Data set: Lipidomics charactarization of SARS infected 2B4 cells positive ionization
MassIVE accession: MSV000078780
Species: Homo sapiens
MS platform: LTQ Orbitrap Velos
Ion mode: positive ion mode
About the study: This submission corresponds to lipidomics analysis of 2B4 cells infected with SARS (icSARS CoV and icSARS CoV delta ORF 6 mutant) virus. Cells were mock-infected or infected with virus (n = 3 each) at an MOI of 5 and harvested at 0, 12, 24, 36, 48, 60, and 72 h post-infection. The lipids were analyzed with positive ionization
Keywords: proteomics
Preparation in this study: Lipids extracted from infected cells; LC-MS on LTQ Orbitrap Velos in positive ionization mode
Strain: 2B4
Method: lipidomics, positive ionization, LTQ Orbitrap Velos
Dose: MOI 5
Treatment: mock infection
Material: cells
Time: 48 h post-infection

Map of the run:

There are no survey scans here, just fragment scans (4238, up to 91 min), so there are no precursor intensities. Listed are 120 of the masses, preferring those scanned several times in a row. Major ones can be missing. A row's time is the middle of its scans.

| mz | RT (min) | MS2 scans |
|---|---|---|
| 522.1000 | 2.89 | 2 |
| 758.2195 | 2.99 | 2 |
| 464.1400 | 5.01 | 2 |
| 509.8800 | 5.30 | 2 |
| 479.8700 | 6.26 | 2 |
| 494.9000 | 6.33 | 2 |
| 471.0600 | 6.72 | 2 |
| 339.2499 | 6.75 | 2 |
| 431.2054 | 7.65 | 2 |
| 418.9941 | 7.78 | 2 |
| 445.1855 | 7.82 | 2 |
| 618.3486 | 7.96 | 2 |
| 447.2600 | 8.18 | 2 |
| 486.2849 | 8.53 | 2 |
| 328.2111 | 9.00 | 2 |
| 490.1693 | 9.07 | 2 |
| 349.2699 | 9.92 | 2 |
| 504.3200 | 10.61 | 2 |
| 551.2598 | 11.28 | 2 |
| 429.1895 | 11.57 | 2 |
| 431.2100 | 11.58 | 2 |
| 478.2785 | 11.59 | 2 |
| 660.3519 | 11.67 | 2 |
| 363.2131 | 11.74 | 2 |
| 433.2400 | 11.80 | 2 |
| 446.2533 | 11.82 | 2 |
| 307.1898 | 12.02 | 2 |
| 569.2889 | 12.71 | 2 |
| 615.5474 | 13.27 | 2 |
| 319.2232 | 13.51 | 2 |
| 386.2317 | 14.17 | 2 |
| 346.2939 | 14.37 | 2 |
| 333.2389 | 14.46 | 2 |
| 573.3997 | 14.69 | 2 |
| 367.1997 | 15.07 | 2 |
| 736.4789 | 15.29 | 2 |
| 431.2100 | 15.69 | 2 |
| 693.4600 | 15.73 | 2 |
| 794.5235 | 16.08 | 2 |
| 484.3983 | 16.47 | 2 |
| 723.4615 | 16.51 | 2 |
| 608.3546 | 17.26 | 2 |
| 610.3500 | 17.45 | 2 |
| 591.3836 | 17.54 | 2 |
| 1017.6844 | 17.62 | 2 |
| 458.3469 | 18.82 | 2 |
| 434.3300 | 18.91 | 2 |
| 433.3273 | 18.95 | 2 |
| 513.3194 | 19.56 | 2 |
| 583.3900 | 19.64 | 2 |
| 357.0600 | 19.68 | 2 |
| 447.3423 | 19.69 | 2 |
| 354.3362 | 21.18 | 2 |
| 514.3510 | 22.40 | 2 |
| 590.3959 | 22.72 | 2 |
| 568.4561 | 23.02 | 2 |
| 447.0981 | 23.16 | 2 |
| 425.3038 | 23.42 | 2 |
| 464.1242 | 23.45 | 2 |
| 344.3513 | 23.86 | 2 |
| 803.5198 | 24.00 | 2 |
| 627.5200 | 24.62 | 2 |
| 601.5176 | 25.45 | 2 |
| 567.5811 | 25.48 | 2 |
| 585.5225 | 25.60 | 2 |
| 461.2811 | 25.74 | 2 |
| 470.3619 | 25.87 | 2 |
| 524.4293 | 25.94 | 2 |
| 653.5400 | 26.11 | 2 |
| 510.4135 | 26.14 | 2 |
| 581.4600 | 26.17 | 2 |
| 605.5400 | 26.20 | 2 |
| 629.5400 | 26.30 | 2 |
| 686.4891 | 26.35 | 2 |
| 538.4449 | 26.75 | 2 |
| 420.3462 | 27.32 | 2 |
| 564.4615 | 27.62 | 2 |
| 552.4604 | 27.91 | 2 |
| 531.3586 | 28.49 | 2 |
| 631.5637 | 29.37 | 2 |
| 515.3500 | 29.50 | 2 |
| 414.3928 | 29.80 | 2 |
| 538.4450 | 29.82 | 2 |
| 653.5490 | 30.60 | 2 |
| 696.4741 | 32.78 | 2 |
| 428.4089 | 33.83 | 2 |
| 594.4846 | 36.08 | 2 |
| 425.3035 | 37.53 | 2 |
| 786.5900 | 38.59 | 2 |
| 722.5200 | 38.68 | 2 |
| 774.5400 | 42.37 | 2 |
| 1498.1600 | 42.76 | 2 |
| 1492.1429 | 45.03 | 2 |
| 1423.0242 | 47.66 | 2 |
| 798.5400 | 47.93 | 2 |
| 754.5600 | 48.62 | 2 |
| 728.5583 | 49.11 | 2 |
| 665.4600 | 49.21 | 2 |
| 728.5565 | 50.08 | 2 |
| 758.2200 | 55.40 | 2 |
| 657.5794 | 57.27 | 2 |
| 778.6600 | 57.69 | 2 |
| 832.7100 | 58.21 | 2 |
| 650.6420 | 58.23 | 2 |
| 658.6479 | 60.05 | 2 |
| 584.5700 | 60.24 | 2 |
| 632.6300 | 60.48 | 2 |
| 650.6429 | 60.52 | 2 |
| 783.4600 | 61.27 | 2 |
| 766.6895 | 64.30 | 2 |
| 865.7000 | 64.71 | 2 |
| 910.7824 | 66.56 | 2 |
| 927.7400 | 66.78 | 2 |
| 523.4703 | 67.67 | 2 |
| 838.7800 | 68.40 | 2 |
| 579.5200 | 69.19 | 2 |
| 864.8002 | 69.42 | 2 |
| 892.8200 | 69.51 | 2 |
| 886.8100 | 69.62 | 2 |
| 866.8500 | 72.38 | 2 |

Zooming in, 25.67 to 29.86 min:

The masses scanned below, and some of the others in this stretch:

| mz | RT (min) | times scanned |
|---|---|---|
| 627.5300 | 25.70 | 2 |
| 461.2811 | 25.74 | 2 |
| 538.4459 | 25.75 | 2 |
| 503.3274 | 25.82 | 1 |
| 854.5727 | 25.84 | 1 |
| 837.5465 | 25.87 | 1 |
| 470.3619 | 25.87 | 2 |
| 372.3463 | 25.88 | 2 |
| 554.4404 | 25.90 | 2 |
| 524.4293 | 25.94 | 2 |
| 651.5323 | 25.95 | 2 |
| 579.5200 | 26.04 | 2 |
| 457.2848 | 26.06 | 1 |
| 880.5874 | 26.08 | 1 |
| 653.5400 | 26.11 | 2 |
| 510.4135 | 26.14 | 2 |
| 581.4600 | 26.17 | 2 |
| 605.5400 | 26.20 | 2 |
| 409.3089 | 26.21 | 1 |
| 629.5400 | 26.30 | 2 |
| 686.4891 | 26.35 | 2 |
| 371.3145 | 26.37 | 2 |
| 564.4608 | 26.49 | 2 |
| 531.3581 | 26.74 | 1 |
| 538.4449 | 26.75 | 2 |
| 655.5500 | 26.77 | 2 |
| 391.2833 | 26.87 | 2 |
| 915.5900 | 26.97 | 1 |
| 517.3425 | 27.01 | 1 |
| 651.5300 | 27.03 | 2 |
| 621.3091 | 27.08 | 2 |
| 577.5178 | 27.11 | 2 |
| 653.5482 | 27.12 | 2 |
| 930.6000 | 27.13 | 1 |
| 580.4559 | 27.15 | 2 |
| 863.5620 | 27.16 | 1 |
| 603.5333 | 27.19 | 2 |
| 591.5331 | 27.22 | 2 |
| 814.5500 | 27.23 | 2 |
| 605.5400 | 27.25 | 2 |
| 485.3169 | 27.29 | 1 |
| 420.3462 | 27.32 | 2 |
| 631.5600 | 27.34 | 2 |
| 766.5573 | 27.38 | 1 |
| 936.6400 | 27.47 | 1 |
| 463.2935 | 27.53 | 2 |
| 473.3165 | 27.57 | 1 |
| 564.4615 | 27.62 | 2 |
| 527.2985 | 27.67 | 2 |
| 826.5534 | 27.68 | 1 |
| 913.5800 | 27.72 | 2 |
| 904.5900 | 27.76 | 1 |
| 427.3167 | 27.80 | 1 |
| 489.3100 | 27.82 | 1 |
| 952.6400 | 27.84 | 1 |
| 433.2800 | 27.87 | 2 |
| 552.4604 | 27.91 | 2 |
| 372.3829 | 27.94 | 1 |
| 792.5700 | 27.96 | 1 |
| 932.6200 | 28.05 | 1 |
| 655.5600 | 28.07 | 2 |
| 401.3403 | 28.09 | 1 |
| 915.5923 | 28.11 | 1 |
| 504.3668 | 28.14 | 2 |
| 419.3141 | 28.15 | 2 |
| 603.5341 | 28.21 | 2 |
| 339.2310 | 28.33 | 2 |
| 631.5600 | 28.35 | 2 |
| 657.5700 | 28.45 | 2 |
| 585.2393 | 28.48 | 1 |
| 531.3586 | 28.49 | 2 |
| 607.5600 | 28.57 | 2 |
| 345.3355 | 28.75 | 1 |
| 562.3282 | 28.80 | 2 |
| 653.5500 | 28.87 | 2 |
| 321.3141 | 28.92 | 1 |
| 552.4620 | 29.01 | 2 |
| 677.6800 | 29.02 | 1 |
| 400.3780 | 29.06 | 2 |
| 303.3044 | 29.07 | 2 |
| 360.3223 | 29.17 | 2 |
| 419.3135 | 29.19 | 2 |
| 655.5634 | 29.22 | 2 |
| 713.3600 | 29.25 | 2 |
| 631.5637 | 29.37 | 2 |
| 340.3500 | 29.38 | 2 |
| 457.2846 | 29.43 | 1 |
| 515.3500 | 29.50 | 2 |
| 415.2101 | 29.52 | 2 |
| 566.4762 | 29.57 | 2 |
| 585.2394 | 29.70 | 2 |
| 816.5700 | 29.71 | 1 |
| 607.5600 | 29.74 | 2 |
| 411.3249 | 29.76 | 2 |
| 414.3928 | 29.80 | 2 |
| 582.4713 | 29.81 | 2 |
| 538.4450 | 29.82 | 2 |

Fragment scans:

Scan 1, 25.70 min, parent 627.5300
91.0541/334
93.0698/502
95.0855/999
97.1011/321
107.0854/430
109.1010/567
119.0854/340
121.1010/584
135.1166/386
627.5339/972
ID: C41H71O4+; most likely C41H72O5 as [M+H-H2O]+. No structure assigned. Estimated probability 0.95. Class: Glycerolipids.
Peaks:
  91.0541 C7H7+
  93.0698 C7H9+
  95.0855 C7H11+
  97.1011 C7H13+
  107.0854 C8H11+
  109.1010 C8H13+
  119.0854 C9H11+
  121.1010 C9H13+
  135.1166 C10H15+
  627.5339 C41H71O4+ precursor

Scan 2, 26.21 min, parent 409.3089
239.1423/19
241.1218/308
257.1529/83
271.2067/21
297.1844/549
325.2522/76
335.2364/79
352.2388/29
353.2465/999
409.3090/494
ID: C28H41O2+; most likely C28H40O2 as [M+H]+. No structure assigned. Estimated probability 0.86.
Peaks:
  241.1218 C16H17O2+
  257.1529 C17H21O2+
  297.1844 C20H25O2+
  325.2522 C23H33O+ (loss of C5H8O)
  335.2364 C24H31O+ (loss of C4H10O)
  353.2465 C24H33O2+ (loss of C4H8)
  409.3090 C28H41O2+ precursor
Chance of each structure for C28H40O2 [M+H]+:
  CC(C)(C)C1=CC(=C2C=C(C(C)(C)C)C(=O)C(C(C)(C)C)=C2)C=C(C(C)(C)C)C1=O: 0.37
  CCC(C)C1=CC(=C2C=C(C(C)CC)C(=O)C(C(C)CC)=C2)C=C(C(C)CC)C1=O: 0.08
  CCCCC1=CC(=C2C=C(CCCC)C(=O)C(CCCC)=C2)C=C(CCCC)C1=O: 0.04
  CC(C)(C)C1=CC(=C2C=C(C(C)(C)C)C=C(C(C)(C)C)C2=O)C(=O)C(C(C)(C)C)=C1: 0.03
  none of these: 0.48

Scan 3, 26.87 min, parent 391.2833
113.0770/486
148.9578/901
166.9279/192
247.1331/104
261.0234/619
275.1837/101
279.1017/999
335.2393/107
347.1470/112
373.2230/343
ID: Tentative composition C24H39O4+. Much of the strong signal is not assigned to this ion.

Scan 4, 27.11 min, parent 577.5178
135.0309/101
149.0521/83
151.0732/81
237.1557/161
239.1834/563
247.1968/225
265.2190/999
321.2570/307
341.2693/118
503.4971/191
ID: The ion is C37H69O4+. A better scan would help confirm this. Much of the strong signal is not assigned to this ion.

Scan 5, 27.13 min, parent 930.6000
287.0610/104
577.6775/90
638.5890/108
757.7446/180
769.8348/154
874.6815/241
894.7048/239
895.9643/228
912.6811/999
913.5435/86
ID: Tentative composition C49H89NO13P+. A better scan would help confirm this. Much of the strong signal is not assigned to this ion.

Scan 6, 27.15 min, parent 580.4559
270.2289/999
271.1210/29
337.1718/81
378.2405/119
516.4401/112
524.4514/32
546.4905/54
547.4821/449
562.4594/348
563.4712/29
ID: Tentative composition C34H62NO6+. A better scan would help confirm this. Much of the strong signal is not assigned to this ion.

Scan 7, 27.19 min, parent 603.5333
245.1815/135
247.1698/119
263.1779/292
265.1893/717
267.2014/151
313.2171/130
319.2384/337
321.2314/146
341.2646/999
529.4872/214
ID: The ion is C39H71O4+. A better scan would help confirm this. Much of the strong signal is not assigned to this ion.

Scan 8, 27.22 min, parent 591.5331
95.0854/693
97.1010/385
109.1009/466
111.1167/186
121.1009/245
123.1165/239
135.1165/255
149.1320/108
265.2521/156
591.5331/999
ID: The ion is C38H71O4+. Estimated probability 1.00. Class: Glycerolipids.
Peaks:
  95.0854 C7H11+
  97.1010 C7H13+
  109.1009 C8H13+
  111.1167 C8H15+
  121.1009 C9H13+
  123.1165 C9H15+
  135.1165 C10H15+
  149.1320 C11H17+
  265.2521 C18H33O+
  591.5331 C38H71O4+ precursor

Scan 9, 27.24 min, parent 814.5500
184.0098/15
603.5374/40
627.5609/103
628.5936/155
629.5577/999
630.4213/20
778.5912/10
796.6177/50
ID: Tentatively the lipid PS 38:4 (C44H78NO10P, [M+H]+). The selected precursor is its M+2 isotope peak. Estimated probability 0.51.

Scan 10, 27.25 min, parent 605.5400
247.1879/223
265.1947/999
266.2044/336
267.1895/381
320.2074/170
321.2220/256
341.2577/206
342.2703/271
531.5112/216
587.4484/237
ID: Tentative composition C39H71O4+. The selected precursor is its M+2 isotope peak.

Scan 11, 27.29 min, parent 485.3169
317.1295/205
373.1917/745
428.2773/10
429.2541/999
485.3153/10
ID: Tentative composition C30H46O3P+. Estimated probability 0.64. Class: Benzene and substituted derivatives.
Peaks:
  317.1295 C18H22O3P+
  373.1917 C22H30O3P+
  429.2541 C26H38O3P+ (loss of C4H8)
  485.3153 C30H46O3P+ precursor

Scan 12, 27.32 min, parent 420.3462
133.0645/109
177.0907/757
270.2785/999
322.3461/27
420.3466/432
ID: Tentative composition C26H46NO3+. Estimated probability 0.79. Class: Benzene and substituted derivatives.
Peaks:
  133.0645 C9H9O+
  177.0907 C11H13O2+
  270.2785 C17H36NO+
  420.3466 C26H46NO3+ precursor

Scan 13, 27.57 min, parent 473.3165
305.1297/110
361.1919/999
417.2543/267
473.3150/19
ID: C29H46O3P+; most likely C29H45O3P as [M+H]+. No structure assigned. Estimated probability 0.70. Class: Benzene and substituted derivatives.
Peaks:
  305.1297 C17H22O3P+
  361.1919 C21H30O3P+
  417.2543 C25H38O3P+ (loss of C4H8)
  473.3150 C29H46O3P+ precursor

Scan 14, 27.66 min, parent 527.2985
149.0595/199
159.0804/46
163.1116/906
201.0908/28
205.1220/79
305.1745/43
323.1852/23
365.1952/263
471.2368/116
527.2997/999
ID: Tentative composition C31H43O7+. Estimated probability 0.90.
Peaks:
  149.0595 C9H9O2+
  159.0804 C11H11O+
  163.1116 C11H15O+
  205.1220 C13H17O2+
  305.1745 C18H25O4+
  365.1952 C20H29O6+
  471.2368 C27H35O7+ (loss of C4H8)
  527.2997 C31H43O7+ precursor

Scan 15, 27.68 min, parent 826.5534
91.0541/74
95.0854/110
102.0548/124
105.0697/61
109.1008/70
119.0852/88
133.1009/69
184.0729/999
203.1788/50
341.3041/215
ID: C45H81NO10P+; most likely C45H80NO10P as [M+H]+. No structure assigned. A better scan would help confirm this. Estimated probability 0.77.
Peaks:
  91.0541 C7H7+
  95.0854 C7H11+
  102.0548 C4H8NO2+
  105.0697 C8H9+
  109.1008 C8H13+
  119.0852 C9H11+
  133.1009 C10H13+
  184.0729 C5H15NO4P+
  203.1788 C15H23+
  341.3041 C21H41O3+
Chance of each structure for C45H80NO10P [M+H]+:
  CCCCCC=CCC=CCC=CCC=CCCCC(=O)OC(COC(=O)CCCCCCCCCCCCCCCCC)COP(=O)(O)OCCNCC(=O)O: 0.18
  none of these: 0.82

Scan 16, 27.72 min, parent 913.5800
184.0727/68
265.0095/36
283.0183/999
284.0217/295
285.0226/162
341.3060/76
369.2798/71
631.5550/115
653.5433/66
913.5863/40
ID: C47H87NaO13P+; most likely C47H87O13P as [M+Na]+. No structure assigned. Estimated probability 0.81. Class: Glycerophospholipids.
Peaks:
  283.0183 C6H13NaO9P+
  341.3060 C21H41O3+
  369.2798 C25H37O2+
  913.5863 C47H87NaO13P+ precursor

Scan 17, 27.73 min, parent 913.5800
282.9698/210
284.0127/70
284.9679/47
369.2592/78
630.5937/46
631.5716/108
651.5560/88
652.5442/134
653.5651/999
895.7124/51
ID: C47H87NaO13P+; most likely C47H87O13P as [M+Na]+. No structure assigned. A better scan would help confirm this. Estimated probability 0.76.
Peaks:
  369.2592 C19H38NaO5+
  651.5560 C40H75O6+

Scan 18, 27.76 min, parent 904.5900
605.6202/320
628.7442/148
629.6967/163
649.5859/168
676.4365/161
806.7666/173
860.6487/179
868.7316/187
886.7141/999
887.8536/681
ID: Tentative composition C47H87NO13P+. Much of the strong signal is not assigned to this ion.

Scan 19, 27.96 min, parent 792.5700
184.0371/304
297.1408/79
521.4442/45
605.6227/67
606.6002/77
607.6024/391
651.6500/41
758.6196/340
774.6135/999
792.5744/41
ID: Tentative composition C42H83NO10P+. Much of the strong signal is not assigned to this ion.

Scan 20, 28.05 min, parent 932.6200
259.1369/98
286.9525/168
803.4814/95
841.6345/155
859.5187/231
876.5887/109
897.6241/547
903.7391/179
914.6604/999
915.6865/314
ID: Tentative composition C49H91NO13P+. A better scan would help confirm this.

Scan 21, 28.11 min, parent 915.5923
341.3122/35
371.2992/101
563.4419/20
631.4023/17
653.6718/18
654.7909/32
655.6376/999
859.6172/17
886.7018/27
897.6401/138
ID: Likely the lipid PI 40:4 (C49H87O13P, [M+H]+). A better scan would help confirm this. Estimated probability 0.71.
Peaks:
  655.6376 C45H83O2+

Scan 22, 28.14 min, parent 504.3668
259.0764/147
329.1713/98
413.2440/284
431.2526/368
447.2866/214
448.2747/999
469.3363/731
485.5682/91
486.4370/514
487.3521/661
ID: Tentative composition C30H50NO5+. Much of the strong signal is not assigned to this ion.

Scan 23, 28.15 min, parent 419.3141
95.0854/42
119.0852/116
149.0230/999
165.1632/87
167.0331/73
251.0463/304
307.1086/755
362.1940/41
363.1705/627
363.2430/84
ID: C26H43O4+; most likely C26H42O4 as [M+H]+. No structure assigned.

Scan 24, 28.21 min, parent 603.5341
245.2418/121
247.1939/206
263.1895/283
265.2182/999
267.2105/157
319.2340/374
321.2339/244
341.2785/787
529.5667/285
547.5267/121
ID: The ion is C39H71O4+. A better scan would help confirm this.

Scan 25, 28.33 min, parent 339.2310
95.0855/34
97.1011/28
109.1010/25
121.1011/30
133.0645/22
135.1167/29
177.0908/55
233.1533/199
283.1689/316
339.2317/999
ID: C23H31O2+; most likely C23H30O2 as [M+H]+. No structure assigned. Estimated probability 0.95.
Peaks:
  95.0855 C7H11+
  97.1011 C7H13+
  109.1010 C8H13+
  121.1011 C9H13+
  133.0645 C9H9O+
  135.1167 C10H15+
  177.0908 C11H13O2+
  233.1533 C15H21O2+
  283.1689 C19H23O2+ (loss of C4H8)
  339.2317 C23H31O2+ precursor

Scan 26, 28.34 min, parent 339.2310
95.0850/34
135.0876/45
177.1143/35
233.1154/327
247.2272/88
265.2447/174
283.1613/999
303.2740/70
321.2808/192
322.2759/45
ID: The ion is C23H31O2+. A better scan would help confirm this. Much of the strong signal is not assigned to this ion.

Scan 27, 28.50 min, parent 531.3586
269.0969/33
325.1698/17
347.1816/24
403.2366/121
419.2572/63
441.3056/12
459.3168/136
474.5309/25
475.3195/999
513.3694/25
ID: Tentative composition C32H52O4P+. A better scan would help confirm this. Much of the strong signal is not assigned to this ion.

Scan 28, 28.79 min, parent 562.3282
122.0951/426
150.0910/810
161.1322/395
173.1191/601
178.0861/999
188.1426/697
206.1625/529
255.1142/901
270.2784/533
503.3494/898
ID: By mass alone: 161.1322 C12H17+, 150.0910 C9H12NO+.

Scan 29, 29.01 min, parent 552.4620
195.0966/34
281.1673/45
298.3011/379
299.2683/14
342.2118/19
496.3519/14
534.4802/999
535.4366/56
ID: Tentative composition C33H62NO5+. A better scan would help confirm this.

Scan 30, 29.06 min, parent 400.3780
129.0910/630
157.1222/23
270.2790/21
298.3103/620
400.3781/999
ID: Tentative composition C24H50NO3+. Estimated probability 0.71.
Peaks:
  129.0910 C7H13O2+
  298.3103 C19H40NO+
  400.3781 C24H50NO3+ precursor

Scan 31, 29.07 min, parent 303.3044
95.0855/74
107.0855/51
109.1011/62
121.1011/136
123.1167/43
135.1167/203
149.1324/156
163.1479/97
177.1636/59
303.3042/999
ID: The ion is C22H39+. Estimated probability 1.00.
Peaks:
  95.0855 C7H11+
  107.0855 C8H11+
  109.1011 C8H13+
  121.1011 C9H13+
  123.1167 C9H15+
  135.1167 C10H15+
  149.1324 C11H17+
  163.1479 C12H19+
  177.1636 C13H21+
  303.3042 C22H39+ precursor
Chance of each structure for C22H38 [M+H]+:
  CCC=CCC=CCC=CCC=CCCCCCCCCC (in silico): 0.11
  none of these: 0.89

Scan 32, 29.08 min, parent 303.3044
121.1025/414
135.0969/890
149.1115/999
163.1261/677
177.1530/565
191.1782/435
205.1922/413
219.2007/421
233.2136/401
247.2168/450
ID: The ion is C22H39+. A better scan would help confirm this. Much of the strong signal is not assigned to this ion.

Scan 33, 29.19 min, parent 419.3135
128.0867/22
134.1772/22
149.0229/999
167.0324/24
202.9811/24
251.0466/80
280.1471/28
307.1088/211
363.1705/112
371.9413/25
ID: C26H43O4+; most likely C26H42O4 as [M+H]+. No structure assigned. Estimated probability 0.70. Class: Benzene and substituted derivatives.
Peaks:
  149.0229 C8H5O3+

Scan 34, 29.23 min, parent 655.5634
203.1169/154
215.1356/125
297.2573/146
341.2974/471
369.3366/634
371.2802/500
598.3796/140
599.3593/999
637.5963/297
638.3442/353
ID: Tentative composition C43H75O4+. Much of the strong signal is not assigned to this ion.

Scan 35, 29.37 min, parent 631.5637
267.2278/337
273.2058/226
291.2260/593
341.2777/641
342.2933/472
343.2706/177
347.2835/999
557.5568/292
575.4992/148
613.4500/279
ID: The ion is C41H75O4+. A better scan would help confirm this. Much of the strong signal is not assigned to this ion.

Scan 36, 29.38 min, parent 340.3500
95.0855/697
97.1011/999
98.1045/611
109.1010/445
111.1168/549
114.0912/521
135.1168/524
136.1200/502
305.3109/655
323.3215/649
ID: By mass alone: 135.1168 C10H15+, 114.0912 C6H12NO+, 111.1168 C8H15+, 109.1010 C8H13+, 97.1011 C7H13+, 95.0855 C7H11+.

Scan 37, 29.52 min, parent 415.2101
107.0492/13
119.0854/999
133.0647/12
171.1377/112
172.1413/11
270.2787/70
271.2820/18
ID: Tentative composition C24H31O6+. Estimated probability 0.67.
Peaks:
  119.0854 C9H11+
  171.1377 C10H19O2+
Chance of each structure for C24H30O6 [M+H]+:
  CCc1ccc(C2OC3COC(c4ccc(CC)cc4)OC3C(C(O)CO)O2)cc1: 0.17
  Dimethyldibenzylidene sorbitol, Cc1ccc(C2OC3COC(c4ccc(C)c(C)c4)OC3C(C(O)CO)O2)cc1C: 0.06
  none of these: 0.77

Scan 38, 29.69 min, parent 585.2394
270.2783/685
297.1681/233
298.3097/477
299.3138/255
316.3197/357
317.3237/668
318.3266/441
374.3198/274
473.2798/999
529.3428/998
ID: Unknown.

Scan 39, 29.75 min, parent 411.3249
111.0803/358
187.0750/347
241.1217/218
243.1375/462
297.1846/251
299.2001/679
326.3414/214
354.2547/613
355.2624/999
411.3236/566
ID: C28H43O2+; most likely C28H42O2 as [M+H]+. No structure assigned. Estimated probability 0.90.
Peaks:
  111.0803 C7H11O+
  187.0750 C12H11O2+
  241.1217 C16H17O2+
  243.1375 C16H19O2+
  297.1846 C20H25O2+
  299.2001 C20H27O2+
  354.2547 C24H34O2+•
  355.2624 C24H35O2+ (loss of C4H8)
  411.3236 C28H43O2+ precursor
Chance of each structure for C28H42O2 [M+H]+:
  2,6-ditert-butyl-4-(3,5-ditert-butyl-4-hydroxyphenyl)phenol, CC(C)(C)c1cc(-c2cc(C(C)(C)C)c(O)c(C(C)(C)C)c2)cc(C(C)(C)C)c1O: 0.23
  CC(C)(C)C1=CC(C(C)(C)C)C=C(C2=CC(C(C)(C)C)C=C(C(C)(C)C)C2=O)C1=O: 0.07
  none of these: 0.70

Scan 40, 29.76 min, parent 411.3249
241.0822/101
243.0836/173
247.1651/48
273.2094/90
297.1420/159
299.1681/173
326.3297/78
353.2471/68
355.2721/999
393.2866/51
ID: The ion is C28H43O2+. A better scan would help confirm this. Much of the strong signal is not assigned to this ion.

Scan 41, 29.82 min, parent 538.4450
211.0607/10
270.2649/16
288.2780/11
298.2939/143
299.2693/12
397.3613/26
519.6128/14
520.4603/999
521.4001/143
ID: Tentative composition C32H60NO5+. A better scan would help confirm this. Much of the strong signal is not assigned to this ion.

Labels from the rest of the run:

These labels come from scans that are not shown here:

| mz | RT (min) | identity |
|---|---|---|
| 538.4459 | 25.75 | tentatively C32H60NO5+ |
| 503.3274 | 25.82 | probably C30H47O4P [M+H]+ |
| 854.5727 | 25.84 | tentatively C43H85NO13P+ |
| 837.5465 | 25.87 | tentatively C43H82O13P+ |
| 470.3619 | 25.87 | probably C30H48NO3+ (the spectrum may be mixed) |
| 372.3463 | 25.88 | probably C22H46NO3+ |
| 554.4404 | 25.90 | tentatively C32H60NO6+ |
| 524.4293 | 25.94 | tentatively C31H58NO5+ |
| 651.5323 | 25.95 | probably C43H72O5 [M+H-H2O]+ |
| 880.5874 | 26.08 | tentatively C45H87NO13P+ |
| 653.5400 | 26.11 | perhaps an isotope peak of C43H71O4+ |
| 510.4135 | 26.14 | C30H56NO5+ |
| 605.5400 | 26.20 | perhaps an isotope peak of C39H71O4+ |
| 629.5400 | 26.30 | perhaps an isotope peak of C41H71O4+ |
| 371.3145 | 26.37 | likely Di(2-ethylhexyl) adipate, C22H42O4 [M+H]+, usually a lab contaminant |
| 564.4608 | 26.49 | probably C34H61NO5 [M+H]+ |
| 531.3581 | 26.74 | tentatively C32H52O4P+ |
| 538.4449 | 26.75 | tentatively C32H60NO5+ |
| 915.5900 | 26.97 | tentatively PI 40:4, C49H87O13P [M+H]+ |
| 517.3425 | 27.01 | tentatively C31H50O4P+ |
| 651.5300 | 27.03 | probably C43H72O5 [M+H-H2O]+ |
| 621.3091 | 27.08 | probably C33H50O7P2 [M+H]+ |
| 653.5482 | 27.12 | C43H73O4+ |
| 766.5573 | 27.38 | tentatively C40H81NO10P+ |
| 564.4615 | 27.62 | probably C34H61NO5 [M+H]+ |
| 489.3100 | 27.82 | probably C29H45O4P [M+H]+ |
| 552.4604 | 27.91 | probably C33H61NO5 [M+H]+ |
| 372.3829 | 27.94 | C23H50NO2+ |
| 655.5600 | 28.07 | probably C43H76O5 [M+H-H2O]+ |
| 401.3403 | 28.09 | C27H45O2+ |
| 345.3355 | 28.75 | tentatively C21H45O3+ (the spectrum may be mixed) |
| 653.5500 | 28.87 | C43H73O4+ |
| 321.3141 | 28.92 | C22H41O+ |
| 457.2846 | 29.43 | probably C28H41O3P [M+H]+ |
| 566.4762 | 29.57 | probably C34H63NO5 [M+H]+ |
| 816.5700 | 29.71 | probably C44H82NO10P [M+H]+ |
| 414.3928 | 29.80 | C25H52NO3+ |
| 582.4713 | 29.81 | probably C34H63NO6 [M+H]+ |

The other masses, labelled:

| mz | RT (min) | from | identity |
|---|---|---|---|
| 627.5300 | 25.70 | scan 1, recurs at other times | probably C41H72O5 [M+H-H2O]+ (perhaps background, or a peak's tail) |
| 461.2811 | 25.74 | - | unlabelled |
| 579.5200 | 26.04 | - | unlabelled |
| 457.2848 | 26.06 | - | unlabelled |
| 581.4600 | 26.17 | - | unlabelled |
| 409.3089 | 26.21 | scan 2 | probably C28H40O2 [M+H]+ |
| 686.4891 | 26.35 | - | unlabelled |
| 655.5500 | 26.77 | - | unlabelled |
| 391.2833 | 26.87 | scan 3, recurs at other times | tentatively C24H39O4+ (the spectrum may be mixed) (perhaps background, or a peak's tail) |
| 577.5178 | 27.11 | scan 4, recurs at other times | probably C37H69O4+ (the spectrum may be mixed) (perhaps background, or a peak's tail) |
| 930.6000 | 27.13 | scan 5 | tentatively C49H89NO13P+ (the spectrum may be mixed) |
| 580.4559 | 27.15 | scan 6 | tentatively C34H62NO6+ (the spectrum may be mixed) |
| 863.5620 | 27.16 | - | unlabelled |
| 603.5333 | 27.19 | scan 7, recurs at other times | probably C39H71O4+ (the spectrum may be mixed) (perhaps background, or a peak's tail) |
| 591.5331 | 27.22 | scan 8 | C38H71O4+ |
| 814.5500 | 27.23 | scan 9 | perhaps an isotope peak of C44H79NO10P+ |
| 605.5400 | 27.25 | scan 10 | perhaps an isotope peak of C39H71O4+ |
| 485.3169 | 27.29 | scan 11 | tentatively C30H46O3P+ |
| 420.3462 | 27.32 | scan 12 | tentatively C26H46NO3+ |
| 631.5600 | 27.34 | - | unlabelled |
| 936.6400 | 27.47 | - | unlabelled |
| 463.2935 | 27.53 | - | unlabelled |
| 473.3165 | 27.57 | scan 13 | probably C29H45O3P [M+H]+ |
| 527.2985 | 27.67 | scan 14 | tentatively C31H43O7+ |
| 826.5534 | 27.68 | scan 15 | probably C45H80NO10P [M+H]+ |
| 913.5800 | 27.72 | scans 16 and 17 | probably C47H87O13P [M+Na]+ |
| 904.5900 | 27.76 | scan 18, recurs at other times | tentatively C47H87NO13P+ (the spectrum may be mixed) (perhaps background, or a peak's tail) |
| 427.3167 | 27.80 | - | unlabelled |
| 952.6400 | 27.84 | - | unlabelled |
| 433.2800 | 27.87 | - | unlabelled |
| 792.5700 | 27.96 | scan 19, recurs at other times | tentatively C42H83NO10P+ (the spectrum may be mixed) (perhaps background, or a peak's tail) |
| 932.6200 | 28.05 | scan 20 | tentatively C49H91NO13P+ |
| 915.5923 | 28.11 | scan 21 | likely PI 40:4, C49H87O13P [M+H]+ |
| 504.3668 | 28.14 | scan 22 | tentatively C30H50NO5+ (the spectrum may be mixed) |
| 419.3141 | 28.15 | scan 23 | probably C26H42O4 [M+H]+ |
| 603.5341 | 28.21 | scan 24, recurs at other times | probably C39H71O4+ (perhaps background, or a peak's tail) |
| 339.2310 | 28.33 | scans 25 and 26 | probably C23H30O2 [M+H]+ |
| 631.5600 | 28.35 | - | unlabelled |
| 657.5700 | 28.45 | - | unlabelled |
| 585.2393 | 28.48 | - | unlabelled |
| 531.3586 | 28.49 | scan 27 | tentatively C32H52O4P+ (the spectrum may be mixed) |
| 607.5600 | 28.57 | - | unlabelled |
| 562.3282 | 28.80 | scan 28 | unlabelled |
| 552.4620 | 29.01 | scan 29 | tentatively C33H62NO5+ |
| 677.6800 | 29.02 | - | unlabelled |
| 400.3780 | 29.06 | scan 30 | tentatively C24H50NO3+ |
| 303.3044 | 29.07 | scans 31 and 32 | C22H39+ |
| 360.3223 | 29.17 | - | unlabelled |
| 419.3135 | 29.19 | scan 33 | probably C26H42O4 [M+H]+ |
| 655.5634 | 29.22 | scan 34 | tentatively C43H75O4+ (the spectrum may be mixed) |
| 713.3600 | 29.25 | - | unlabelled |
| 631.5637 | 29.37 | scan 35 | probably C41H75O4+ (the spectrum may be mixed) |
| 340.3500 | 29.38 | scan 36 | unlabelled |
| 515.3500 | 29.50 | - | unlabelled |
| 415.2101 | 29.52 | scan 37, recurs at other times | tentatively C24H31O6+ (perhaps background, or a peak's tail) |
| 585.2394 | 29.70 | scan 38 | unlabelled |
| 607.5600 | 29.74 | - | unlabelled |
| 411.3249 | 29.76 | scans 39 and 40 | probably C28H42O2 [M+H]+ |
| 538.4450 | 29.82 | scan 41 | tentatively C32H60NO5+ (the spectrum may be mixed) |